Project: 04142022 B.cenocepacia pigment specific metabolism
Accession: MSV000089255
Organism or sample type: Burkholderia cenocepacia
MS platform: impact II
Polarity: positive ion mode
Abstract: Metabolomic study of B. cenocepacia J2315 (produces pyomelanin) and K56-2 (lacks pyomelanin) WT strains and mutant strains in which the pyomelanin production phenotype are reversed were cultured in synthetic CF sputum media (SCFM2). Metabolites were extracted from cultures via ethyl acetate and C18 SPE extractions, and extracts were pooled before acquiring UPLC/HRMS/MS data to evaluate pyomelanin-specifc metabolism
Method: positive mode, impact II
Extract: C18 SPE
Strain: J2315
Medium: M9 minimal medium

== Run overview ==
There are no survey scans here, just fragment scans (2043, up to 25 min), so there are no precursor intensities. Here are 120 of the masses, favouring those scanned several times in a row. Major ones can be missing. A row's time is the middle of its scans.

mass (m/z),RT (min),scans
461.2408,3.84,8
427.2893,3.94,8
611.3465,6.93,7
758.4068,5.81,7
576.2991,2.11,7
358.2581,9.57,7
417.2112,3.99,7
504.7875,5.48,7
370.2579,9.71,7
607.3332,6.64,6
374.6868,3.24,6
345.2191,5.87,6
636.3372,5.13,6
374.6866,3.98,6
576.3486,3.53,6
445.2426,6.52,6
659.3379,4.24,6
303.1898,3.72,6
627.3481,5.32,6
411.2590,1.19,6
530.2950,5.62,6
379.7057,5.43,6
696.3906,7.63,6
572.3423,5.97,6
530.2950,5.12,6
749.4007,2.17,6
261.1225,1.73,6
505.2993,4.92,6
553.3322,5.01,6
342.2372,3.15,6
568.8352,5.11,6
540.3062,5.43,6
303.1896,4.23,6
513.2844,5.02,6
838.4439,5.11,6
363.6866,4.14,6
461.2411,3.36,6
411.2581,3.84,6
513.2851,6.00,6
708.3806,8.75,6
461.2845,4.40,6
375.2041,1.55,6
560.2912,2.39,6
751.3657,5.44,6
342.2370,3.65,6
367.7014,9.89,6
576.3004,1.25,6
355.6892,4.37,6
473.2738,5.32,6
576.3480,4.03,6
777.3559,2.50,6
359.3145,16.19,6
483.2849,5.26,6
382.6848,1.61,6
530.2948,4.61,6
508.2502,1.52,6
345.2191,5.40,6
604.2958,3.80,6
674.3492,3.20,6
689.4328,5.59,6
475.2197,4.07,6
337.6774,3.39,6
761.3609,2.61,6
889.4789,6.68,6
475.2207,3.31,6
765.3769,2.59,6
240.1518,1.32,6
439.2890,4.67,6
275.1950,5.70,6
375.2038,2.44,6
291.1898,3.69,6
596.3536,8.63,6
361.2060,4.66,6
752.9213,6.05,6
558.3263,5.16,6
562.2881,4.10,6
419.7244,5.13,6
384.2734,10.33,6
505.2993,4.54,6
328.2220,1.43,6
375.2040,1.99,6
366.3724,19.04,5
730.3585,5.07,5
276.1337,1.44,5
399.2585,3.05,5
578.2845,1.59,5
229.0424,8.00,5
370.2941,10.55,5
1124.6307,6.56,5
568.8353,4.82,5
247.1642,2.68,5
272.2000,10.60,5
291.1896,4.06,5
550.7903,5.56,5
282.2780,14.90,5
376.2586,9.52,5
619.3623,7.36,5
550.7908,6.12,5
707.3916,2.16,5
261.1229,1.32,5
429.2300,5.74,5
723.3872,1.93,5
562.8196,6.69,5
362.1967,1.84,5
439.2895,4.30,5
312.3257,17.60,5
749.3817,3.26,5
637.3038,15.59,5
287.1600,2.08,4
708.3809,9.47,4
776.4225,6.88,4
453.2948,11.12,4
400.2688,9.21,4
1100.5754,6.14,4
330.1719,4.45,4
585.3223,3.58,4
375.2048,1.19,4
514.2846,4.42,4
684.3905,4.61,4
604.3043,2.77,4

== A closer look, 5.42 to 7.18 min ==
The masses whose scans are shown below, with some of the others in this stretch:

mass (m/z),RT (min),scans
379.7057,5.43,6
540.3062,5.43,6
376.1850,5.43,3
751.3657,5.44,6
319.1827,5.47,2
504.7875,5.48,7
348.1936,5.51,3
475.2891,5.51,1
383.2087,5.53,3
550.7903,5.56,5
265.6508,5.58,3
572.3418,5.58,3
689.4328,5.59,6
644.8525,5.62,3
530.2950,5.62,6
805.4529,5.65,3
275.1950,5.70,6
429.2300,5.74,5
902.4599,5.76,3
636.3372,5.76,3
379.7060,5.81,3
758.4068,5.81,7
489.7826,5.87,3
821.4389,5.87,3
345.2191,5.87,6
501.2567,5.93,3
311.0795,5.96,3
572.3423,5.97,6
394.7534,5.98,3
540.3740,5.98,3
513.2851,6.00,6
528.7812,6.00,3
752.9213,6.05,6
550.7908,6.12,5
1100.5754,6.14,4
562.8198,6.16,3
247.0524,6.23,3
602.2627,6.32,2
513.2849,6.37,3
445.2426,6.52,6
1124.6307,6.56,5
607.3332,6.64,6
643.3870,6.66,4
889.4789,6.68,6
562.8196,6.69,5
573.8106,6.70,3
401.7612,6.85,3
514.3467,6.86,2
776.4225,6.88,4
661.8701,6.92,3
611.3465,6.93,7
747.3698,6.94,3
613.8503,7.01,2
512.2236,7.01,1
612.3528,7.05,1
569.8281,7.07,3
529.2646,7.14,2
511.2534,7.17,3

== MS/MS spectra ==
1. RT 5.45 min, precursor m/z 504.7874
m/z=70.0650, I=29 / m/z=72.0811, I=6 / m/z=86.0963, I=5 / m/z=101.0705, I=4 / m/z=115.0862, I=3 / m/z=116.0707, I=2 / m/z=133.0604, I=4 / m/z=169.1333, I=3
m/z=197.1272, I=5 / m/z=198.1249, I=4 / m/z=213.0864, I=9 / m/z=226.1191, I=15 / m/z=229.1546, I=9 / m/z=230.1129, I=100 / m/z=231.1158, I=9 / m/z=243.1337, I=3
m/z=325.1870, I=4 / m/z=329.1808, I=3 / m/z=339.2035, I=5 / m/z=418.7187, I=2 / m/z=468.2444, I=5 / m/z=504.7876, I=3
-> By mass alone: 86.0963 C5H12N+, 72.0811 C4H10N+, 70.0650 C4H8N+. Possible markers: 70.0650 (proline immonium).

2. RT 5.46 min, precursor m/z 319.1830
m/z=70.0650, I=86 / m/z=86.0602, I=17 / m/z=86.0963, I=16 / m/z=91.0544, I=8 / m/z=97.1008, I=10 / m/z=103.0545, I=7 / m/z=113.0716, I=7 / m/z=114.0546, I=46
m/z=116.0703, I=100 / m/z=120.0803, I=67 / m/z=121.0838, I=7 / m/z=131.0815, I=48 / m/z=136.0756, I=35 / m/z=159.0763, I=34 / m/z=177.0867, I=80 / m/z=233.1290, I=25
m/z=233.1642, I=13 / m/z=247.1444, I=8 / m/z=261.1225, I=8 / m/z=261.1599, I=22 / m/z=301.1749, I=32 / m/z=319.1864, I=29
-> Best ion formula, uncertain: C14H27N2O6+. Estimated probability 0.72.
Fragment ions:
319.1864 = C14H27N2O6+ precursor
301.1749 = C14H25N2O5+ (H2O lost)
247.1444 = C14H19N2O2+
233.1290 = C13H17N2O2+
177.0867 = C6H13N2O4+
159.0763 = C6H11N2O3+
136.0756 = C8H10NO+
131.0815 = C5H11N2O2+
120.0803 = C8H10N+
116.0703 = C5H10NO2+
114.0546 = C5H8NO2+
113.0716 = C5H9N2O+
103.0545 = C8H7+
97.1008 = C7H13+
91.0544 = C7H7+
86.0963 = C5H12N+
86.0602 = C4H8NO+
70.0650 = C4H8N+

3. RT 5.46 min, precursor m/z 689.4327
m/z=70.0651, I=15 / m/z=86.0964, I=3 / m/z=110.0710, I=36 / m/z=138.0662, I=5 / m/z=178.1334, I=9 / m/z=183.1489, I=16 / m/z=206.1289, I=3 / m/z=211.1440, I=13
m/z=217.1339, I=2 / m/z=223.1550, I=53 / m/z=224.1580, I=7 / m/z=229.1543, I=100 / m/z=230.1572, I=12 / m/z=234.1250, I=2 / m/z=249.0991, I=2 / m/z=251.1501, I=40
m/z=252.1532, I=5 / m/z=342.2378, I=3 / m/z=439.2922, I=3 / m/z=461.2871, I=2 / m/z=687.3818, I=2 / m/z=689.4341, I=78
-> [M+H]+ of C34H56N8O7; a weak lead is CC(C)CC(NC(=O)C1CCCN1C(=O)C(CC(C)C)NC(=O)C1CCCN1C(=O)C(CC(C)C)NC(=O)C(N)Cc1cnc[nH]1)C(=O)O or something close to it. Estimated probability 0.51.
Fragment ions:
689.4341 = C34H57N8O7+ precursor
251.1501 = C12H19N4O2+
229.1543 = C11H21N2O3+
223.1550 = C11H19N4O+
211.1440 = C11H19N2O2+
183.1489 = C10H19N2O+
178.1334 = C10H16N3+
138.0662 = C6H8N3O+
110.0710 = C5H8N3+
70.0651 = C4H8N+
Ranked candidates for C34H56N8O7 [M+H]+:
CC(C)CC(NC(=O)C1CCCN1C(=O)C(CC(C)C)NC(=O)C1CCCN1C(=O)C(CC(C)C)NC(=O)C(N)Cc1cnc[nH]1)C(=O)O, p=0.31
CC(C)CC(N)C(=O)NC(Cc1cnc[nH]1)C(=O)NC(CC(C)C)C(=O)N1CCCC1C(=O)NC(CC(C)C)C(=O)N1CCCC1C(=O)O, p=0.04
none of these, p=0.65

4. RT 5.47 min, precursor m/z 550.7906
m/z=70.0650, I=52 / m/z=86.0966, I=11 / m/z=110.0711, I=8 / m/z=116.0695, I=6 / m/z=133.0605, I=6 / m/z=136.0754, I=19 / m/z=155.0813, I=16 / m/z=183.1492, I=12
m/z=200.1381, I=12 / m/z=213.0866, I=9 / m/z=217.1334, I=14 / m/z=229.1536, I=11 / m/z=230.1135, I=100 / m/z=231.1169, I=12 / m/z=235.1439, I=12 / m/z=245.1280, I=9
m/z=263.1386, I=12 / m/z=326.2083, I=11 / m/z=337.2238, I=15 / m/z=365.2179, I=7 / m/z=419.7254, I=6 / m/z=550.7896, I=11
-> By mass alone: 116.0695 C5H10NO2+, 86.0966 C5H12N+, 70.0650 C4H8N+. Possible markers: 70.0650 (proline immonium).

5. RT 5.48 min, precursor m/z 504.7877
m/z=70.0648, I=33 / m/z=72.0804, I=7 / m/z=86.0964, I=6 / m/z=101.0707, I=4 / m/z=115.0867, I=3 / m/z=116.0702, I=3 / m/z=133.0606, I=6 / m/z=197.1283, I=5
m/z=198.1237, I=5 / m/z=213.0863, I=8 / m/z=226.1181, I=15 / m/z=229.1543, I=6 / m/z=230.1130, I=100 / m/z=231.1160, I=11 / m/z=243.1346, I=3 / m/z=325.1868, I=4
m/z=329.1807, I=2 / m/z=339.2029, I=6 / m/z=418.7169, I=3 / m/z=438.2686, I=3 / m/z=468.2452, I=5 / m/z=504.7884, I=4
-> By mass alone: 86.0964 C5H12N+, 72.0804 C4H10N+, 70.0648 C4H8N+. Possible markers: 70.0648 (proline immonium).

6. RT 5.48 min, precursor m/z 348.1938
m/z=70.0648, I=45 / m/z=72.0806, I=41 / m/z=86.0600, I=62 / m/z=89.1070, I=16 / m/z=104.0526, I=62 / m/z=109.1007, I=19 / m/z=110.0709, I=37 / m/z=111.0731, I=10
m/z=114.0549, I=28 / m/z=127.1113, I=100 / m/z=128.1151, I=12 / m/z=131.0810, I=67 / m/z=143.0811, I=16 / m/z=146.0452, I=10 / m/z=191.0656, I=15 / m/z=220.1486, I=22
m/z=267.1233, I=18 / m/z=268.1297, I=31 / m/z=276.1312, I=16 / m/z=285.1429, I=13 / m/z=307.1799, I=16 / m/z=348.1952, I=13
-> By mass alone: 143.0811 C6H11N2O2+, 131.0810 C5H11N2O2+, 114.0549 C5H8NO2+, 109.1007 C8H13+, 89.1070 C4H13N2+, 86.0600 C4H8NO+, 72.0806 C4H10N+, 70.0648 C4H8N+. Possible markers: 70.0648 (proline immonium). Tentative formulas, best first: C15H30N3O4S+ 0.16.

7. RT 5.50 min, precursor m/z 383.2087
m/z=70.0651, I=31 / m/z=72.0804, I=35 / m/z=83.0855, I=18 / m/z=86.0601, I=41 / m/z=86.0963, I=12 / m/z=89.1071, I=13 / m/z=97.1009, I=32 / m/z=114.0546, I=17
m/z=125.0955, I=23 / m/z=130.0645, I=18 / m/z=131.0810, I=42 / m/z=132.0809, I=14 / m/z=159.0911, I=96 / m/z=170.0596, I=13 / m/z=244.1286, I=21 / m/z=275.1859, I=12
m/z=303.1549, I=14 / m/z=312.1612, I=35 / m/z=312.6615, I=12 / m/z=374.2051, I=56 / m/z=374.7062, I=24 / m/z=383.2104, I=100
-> By mass alone: 159.0911 C10H11N2+, 132.0809 C9H10N+, 131.0810 C5H11N2O2+, 130.0645 C9H8N+, 114.0546 C5H8NO2+, 97.1009 C7H13+, 89.1071 C4H13N2+, 86.0963 C5H12N+, 86.0601 C4H8NO+, 83.0855 C6H11+, 72.0804 C4H10N+, 70.0651 C4H8N+. Possible markers: 159.0911 (tryptophan immonium), 130.0645 (indole methylene), 70.0651 (proline immonium).

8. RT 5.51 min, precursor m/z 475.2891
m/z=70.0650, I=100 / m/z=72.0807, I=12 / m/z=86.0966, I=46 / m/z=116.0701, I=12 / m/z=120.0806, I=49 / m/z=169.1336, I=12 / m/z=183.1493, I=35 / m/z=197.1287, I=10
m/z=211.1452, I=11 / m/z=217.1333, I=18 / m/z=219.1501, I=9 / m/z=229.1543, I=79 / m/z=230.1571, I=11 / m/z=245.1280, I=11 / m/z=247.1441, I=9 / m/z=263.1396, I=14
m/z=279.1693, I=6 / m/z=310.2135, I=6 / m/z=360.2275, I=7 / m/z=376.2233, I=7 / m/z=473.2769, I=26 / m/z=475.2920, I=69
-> C25H39N4O5+; most likely C25H38N4O5 as [M+H]+. No structure assigned. Estimated probability 1.00. Class: Polypeptides.
Fragment ions:
475.2920 = C25H39N4O5+ precursor
376.2233 = C20H30N3O4+ (C5H9NO lost)
360.2275 = C20H30N3O3+
279.1693 = C15H23N2O3+
263.1396 = C14H19N2O3+
247.1441 = C14H19N2O2+
245.1280 = C14H17N2O2+
229.1543 = C11H21N2O3+
219.1501 = C13H19N2O+
217.1333 = C13H17N2O+
197.1287 = C10H17N2O2+
183.1493 = C10H19N2O+
169.1336 = C9H17N2O+
120.0806 = C8H10N+
116.0701 = C5H10NO2+
86.0966 = C5H12N+
72.0807 = C4H10N+
70.0650 = C4H8N+
Ranked candidates for C25H38N4O5 [M+H]+:
CCC(C)C(NC(=O)C1CCCN1C(=O)C(Cc1ccccc1)NC(=O)C(N)C(C)C)C(=O)O (in silico), p=0.13
CC(C)CC(NC(=O)C1CCCN1C(=O)C(Cc1ccccc1)NC(=O)C(N)C(C)C)C(=O)O (in silico), p=0.05
none of these, p=0.82

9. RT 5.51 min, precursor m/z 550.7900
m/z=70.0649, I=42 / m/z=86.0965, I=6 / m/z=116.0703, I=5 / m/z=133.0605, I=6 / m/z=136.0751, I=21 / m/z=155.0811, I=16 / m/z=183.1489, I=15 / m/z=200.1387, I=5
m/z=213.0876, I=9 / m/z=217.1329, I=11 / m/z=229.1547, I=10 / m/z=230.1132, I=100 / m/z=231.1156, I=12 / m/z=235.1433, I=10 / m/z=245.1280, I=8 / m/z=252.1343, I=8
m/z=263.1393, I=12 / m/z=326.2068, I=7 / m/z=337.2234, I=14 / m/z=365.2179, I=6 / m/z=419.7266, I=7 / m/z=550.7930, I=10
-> By mass alone: 116.0703 C5H10NO2+, 86.0965 C5H12N+, 70.0649 C4H8N+. Possible markers: 70.0649 (proline immonium).

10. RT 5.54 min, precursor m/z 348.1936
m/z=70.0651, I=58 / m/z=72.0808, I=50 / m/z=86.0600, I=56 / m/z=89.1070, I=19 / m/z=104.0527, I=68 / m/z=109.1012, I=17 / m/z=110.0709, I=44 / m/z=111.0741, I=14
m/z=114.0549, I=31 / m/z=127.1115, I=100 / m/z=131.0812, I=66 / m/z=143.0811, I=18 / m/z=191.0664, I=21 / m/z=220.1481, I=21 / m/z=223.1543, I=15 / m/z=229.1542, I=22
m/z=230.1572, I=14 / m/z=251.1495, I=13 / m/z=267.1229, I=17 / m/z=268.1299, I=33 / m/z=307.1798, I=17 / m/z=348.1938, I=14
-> By mass alone: 143.0811 C6H11N2O2+, 131.0812 C5H11N2O2+, 114.0549 C5H8NO2+, 110.0709 C5H8N3+, 109.1012 C8H13+, 89.1070 C4H13N2+, 86.0600 C4H8NO+, 72.0808 C4H10N+, 70.0651 C4H8N+. Possible markers: 110.0709 (histidine immonium), 70.0651 (proline immonium). Tentative formulas, best first: C15H30N3O4S+ 0.20.

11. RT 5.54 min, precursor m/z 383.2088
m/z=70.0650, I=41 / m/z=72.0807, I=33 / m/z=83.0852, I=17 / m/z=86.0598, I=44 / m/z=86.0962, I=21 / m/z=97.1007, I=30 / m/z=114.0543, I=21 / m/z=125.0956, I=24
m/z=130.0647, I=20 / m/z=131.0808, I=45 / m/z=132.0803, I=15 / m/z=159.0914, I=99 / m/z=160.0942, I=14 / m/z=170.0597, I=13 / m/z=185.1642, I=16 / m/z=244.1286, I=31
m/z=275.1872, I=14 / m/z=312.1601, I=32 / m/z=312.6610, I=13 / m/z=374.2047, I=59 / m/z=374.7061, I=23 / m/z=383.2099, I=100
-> By mass alone: 159.0914 C10H11N2+, 132.0803 C9H10N+, 131.0808 C5H11N2O2+, 130.0647 C9H8N+, 114.0543 C5H8NO2+, 97.1007 C7H13+, 86.0962 C5H12N+, 86.0598 C4H8NO+, 83.0852 C6H11+, 72.0807 C4H10N+, 70.0650 C4H8N+. Possible markers: 159.0914 (tryptophan immonium), 130.0647 (indole methylene), 86.0962 (leucine or isoleucine immonium).

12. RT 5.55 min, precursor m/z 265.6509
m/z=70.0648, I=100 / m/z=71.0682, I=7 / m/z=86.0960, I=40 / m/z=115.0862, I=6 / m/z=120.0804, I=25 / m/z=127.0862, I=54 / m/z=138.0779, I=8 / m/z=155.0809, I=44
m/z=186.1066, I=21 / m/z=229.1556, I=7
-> No confident match or formula.

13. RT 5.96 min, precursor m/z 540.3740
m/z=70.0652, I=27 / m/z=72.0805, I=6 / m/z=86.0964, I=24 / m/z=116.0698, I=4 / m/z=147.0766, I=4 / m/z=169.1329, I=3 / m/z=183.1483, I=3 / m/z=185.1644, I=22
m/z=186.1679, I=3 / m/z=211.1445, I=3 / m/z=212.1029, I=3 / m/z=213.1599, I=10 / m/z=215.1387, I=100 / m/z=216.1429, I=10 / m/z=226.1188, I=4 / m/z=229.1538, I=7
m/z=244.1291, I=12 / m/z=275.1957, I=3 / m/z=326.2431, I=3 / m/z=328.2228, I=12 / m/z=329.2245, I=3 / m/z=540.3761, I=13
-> C27H50N5O6+; most likely C27H49N5O6 as [M+H]+. No structure assigned. Estimated probability 0.99. Class: Polypeptides.
Fragment ions:
540.3761 = C27H50N5O6+ precursor
328.2228 = C16H30N3O4+
244.1291 = C10H18N3O4+
229.1538 = C11H21N2O3+
226.1188 = C10H16N3O3+
215.1387 = C10H19N2O3+
213.1599 = C11H21N2O2+
185.1644 = C10H21N2O+
116.0698 = C5H10NO2+
86.0964 = C5H12N+
72.0805 = C4H10N+
70.0652 = C4H8N+

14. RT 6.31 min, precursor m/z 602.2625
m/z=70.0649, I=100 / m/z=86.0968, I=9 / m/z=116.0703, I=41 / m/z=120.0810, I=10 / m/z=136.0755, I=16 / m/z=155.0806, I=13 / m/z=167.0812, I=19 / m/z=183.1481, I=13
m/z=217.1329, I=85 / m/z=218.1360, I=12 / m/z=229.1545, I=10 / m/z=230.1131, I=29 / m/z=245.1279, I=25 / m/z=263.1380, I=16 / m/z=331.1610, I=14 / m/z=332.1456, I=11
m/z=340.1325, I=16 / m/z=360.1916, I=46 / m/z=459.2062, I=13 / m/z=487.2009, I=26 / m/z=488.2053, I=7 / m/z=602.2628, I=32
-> C29H40N5O7S+; most likely C29H39N5O7S as [M+H]+. No structure assigned. Estimated probability 0.97.
Fragment ions:
602.2628 = C29H40N5O7S+ precursor
487.2009 = C24H31N4O5S+
459.2062 = C23H31N4O4S+
340.1325 = C15H22N3O4S+
331.1610 = C13H23N4O6+
263.1380 = C14H19N2O3+
245.1279 = C14H17N2O2+
230.1131 = C9H16N3O4+
229.1545 = C11H21N2O3+
217.1329 = C13H17N2O+
183.1481 = C10H19N2O+
167.0812 = C8H11N2O2+
155.0806 = C7H11N2O2+
136.0755 = C8H10NO+
120.0810 = C8H10N+
116.0703 = C5H10NO2+
86.0968 = C5H12N+
70.0649 = C4H8N+
Ranked candidates for C29H39N5O7S [M+H]+:
CSCCC(NC(=O)C1CCC(=O)N1)C(=O)N1CCCC1C(=O)NC(Cc1ccccc1)C(=O)N1CCCC1C(=O)O (in silico), p=0.17
none of these, p=0.83

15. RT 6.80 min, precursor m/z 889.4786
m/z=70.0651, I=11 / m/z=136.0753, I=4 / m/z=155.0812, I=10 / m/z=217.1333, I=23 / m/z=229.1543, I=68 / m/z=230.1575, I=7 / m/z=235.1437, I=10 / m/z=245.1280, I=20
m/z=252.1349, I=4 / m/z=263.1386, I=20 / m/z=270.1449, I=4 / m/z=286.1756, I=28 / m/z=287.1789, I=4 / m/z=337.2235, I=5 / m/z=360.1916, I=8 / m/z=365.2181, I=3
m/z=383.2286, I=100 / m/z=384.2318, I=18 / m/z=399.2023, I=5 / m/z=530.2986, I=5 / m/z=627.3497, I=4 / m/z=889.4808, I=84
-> [M+H]+ of C46H64N8O10; a weak lead is CCC(C)C(NC(=O)C1CCCN1C(=O)CNC(=O)C1CCCN1C(=O)C(Cc1ccccc1)NC(=O)C1CCCN1C(=O)C(Cc1ccc(O)cc1)NC(=O)C(N)C(C)C)C(=O)O or something close to it. Estimated probability 0.51. Class: Carboxylic acids and derivatives.
Fragment ions:
889.4808 = C46H65N8O10+ precursor
337.2235 = C17H29N4O3+
263.1386 = C14H19N2O3+
245.1280 = C14H17N2O2+
235.1437 = C13H19N2O2+
229.1543 = C11H21N2O3+
217.1333 = C13H17N2O+
155.0812 = C7H11N2O2+
136.0753 = C8H10NO+
70.0651 = C4H8N+
Ranked candidates for C46H64N8O10 [M+H]+:
CCC(C)C(NC(=O)C1CCCN1C(=O)CNC(=O)C1CCCN1C(=O)C(Cc1ccccc1)NC(=O)C1CCCN1C(=O)C(Cc1ccc(O)cc1)NC(=O)C(N)C(C)C)C(=O)O, p=0.38
none of these, p=0.62

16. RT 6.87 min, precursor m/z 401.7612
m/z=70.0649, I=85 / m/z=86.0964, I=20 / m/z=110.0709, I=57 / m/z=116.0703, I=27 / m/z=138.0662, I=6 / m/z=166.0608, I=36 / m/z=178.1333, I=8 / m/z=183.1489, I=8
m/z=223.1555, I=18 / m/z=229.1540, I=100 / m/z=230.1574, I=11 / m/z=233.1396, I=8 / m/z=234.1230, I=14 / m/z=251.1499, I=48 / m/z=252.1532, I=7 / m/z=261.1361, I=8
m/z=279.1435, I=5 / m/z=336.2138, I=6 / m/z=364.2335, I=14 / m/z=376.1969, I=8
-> By mass alone: 116.0703 C5H10NO2+, 110.0709 C5H8N3+, 86.0964 C5H12N+, 70.0649 C4H8N+. Possible markers: 110.0709 (histidine immonium), 86.0964 (leucine or isoleucine immonium), 70.0649 (proline immonium).

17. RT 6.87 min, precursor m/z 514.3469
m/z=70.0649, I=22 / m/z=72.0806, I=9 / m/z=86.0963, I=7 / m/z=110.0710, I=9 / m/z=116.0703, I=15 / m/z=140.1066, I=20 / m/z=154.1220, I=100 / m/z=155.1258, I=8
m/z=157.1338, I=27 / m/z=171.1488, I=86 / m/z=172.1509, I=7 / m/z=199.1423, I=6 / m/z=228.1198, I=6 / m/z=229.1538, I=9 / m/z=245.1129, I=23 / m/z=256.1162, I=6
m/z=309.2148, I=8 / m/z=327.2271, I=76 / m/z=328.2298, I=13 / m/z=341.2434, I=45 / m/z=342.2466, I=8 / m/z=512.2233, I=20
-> Best ion formula, uncertain: C26H48N3O7+. A better scan would help confirm this. Estimated probability 0.78.
Fragment ions:
341.2434 = C18H33N2O4+
327.2271 = C17H31N2O4+
256.1162 = C12H18NO5+
245.1129 = C10H17N2O5+
229.1538 = C11H21N2O3+
228.1198 = C6H18N3O6+
171.1488 = C9H19N2O+
157.1338 = C8H17N2O+
154.1220 = C9H16NO+
140.1066 = C8H14NO+
116.0703 = C5H10NO2+
110.0710 = C5H8N3+
86.0963 = C5H12N+
72.0806 = C4H10N+
70.0649 = C4H8N+

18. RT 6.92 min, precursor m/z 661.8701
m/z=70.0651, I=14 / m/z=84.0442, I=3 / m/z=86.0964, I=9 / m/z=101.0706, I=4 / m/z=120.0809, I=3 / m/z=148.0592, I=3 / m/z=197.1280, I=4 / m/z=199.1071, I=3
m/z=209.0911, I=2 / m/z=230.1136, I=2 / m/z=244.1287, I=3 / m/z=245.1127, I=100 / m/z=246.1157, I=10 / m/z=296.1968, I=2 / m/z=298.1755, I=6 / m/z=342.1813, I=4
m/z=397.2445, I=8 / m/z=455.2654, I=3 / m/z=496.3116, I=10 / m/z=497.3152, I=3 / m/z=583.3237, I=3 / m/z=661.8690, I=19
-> By mass alone: 86.0964 C5H12N+, 70.0651 C4H8N+.

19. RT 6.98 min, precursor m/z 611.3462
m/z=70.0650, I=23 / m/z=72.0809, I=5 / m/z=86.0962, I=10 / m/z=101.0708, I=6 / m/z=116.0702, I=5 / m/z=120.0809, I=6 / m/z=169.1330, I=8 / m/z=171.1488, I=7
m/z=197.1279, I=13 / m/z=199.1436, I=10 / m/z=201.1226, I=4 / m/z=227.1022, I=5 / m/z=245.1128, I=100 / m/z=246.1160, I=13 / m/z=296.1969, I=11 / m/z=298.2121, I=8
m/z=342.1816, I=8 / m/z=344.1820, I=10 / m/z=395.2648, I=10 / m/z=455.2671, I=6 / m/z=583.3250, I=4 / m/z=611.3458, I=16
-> By mass alone: 120.0809 C8H10N+, 116.0702 C5H10NO2+, 101.0708 C4H9N2O+, 86.0962 C5H12N+, 70.0650 C4H8N+. Possible markers: 70.0650 (proline immonium).

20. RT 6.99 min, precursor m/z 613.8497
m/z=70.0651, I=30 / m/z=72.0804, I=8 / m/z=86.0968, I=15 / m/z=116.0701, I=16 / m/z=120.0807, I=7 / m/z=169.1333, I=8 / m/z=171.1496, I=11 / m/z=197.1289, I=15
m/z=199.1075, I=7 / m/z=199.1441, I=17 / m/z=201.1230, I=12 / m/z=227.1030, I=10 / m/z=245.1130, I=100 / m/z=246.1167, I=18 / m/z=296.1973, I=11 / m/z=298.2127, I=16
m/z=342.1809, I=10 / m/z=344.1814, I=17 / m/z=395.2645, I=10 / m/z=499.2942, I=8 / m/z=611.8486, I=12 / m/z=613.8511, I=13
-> By mass alone: 171.1496 C9H19N2O+, 120.0807 C8H10N+, 116.0701 C5H10NO2+, 86.0968 C5H12N+, 72.0804 C4H10N+, 70.0651 C4H8N+. Possible markers: 70.0651 (proline immonium).

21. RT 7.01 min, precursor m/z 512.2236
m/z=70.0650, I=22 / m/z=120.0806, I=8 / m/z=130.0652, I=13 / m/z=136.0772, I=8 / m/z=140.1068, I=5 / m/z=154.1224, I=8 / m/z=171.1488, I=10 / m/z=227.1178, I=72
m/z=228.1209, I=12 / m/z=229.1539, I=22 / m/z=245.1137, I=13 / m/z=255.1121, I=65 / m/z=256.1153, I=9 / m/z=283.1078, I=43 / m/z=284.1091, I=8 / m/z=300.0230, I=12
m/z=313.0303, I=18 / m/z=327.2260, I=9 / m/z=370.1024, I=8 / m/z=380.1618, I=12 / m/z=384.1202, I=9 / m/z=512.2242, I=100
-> By mass alone: 130.0652 C9H8N+, 120.0806 C8H10N+, 70.0650 C4H8N+. Possible markers: 130.0652 (indole methylene), 70.0650 (proline immonium).

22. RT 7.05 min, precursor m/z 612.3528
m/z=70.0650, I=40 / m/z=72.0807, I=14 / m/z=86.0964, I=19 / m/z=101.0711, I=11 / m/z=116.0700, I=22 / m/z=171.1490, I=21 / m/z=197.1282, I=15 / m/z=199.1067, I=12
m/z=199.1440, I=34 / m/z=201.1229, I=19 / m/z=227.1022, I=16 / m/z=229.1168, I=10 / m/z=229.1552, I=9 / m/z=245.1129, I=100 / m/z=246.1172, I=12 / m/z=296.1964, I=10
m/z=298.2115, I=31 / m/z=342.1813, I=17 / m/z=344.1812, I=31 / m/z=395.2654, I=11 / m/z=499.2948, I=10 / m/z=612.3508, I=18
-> By mass alone: 116.0700 C5H10NO2+, 101.0711 C4H9N2O+, 86.0964 C5H12N+, 72.0807 C4H10N+, 70.0650 C4H8N+. Possible markers: 86.0964 (leucine or isoleucine immonium), 70.0650 (proline immonium).

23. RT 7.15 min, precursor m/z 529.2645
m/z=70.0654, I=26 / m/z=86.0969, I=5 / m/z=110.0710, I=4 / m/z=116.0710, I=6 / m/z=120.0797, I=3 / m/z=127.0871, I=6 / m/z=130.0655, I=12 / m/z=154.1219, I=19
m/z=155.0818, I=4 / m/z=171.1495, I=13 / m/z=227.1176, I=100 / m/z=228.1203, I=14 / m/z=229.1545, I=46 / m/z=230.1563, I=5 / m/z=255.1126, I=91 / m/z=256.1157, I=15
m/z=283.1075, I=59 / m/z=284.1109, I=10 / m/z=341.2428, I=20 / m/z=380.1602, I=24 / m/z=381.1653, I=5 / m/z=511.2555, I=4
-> Best ion formula, uncertain: C27H37N4O7+. Another ion of the same compound would help confirm this. Estimated probability 0.80.
Fragment ions:
511.2555 = C27H35N4O6+ (H2O lost)
380.1602 = C21H22N3O4+
283.1075 = C16H15N2O3+
255.1126 = C15H15N2O2+
229.1545 = C11H21N2O3+
227.1176 = C14H15N2O+
171.1495 = C9H19N2O+
155.0818 = C7H11N2O2+
154.1219 = C9H16NO+
130.0655 = C9H8N+
127.0871 = C6H11N2O+
116.0710 = C5H10NO2+
86.0969 = C5H12N+
70.0654 = C4H8N+

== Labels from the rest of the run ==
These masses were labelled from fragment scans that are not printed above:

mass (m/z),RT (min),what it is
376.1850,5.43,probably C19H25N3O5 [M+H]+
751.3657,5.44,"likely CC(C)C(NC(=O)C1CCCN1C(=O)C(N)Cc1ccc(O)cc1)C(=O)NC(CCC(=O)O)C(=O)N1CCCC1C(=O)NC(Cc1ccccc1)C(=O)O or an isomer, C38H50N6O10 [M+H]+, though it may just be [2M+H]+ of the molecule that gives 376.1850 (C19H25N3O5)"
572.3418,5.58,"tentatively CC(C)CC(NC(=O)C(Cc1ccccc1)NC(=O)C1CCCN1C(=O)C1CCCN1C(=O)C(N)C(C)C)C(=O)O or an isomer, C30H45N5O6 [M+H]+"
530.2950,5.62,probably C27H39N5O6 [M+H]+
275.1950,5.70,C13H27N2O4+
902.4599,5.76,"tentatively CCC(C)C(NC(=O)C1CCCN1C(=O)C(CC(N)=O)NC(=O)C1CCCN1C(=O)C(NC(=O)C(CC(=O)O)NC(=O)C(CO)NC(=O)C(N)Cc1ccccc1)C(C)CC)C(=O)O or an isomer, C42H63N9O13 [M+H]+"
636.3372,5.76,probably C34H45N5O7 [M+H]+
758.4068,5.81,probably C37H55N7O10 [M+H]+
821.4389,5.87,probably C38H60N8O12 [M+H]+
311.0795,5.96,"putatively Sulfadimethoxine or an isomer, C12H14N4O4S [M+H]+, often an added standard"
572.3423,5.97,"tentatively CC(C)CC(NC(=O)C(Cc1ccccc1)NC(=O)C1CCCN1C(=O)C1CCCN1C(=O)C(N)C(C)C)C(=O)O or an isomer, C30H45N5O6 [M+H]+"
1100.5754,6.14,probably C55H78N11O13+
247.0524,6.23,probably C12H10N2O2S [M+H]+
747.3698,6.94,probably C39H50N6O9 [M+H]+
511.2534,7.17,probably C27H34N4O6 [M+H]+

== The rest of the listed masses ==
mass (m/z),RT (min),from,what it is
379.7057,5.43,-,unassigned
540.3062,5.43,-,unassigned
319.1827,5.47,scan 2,tentatively C14H27N2O6+
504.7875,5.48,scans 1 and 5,unassigned
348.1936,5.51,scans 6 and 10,unassigned
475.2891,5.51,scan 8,probably C25H38N4O5 [M+H]+
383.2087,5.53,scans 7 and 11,unassigned
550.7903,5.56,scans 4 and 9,unassigned
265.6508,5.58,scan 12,unassigned
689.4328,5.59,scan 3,"tentatively CC(C)CC(NC(=O)C1CCCN1C(=O)C(CC(C)C)NC(=O)C1CCCN1C(=O)C(CC(C)C)NC(=O)C(N)Cc1cnc[nH]1)C(=O)O or an isomer, C34H56N8O7 [M+H]+"
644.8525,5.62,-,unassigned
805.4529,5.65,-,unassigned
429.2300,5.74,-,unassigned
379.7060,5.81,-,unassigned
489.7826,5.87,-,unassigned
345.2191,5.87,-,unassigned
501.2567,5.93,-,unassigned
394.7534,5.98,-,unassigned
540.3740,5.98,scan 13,probably C27H49N5O6 [M+H]+
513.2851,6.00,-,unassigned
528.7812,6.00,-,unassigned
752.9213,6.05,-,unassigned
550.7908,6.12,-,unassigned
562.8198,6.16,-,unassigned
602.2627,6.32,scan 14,probably C29H39N5O7S [M+H]+
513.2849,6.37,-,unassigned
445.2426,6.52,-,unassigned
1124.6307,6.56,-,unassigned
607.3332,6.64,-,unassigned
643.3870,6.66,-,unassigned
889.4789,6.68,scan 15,"tentatively CCC(C)C(NC(=O)C1CCCN1C(=O)CNC(=O)C1CCCN1C(=O)C(Cc1ccccc1)NC(=O)C1CCCN1C(=O)C(Cc1ccc(O)cc1)NC(=O)C(N)C(C)C)C(=O)O or an isomer, C46H64N8O10 [M+H]+"
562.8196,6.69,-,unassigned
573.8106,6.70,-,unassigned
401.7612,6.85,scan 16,unassigned
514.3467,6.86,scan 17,tentatively C26H48N3O7+
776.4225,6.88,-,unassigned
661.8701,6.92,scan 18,unassigned
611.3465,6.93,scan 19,unassigned
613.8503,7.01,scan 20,unassigned
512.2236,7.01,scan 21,unassigned
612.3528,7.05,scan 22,unassigned
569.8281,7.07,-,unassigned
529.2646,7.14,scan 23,tentatively C27H37N4O7+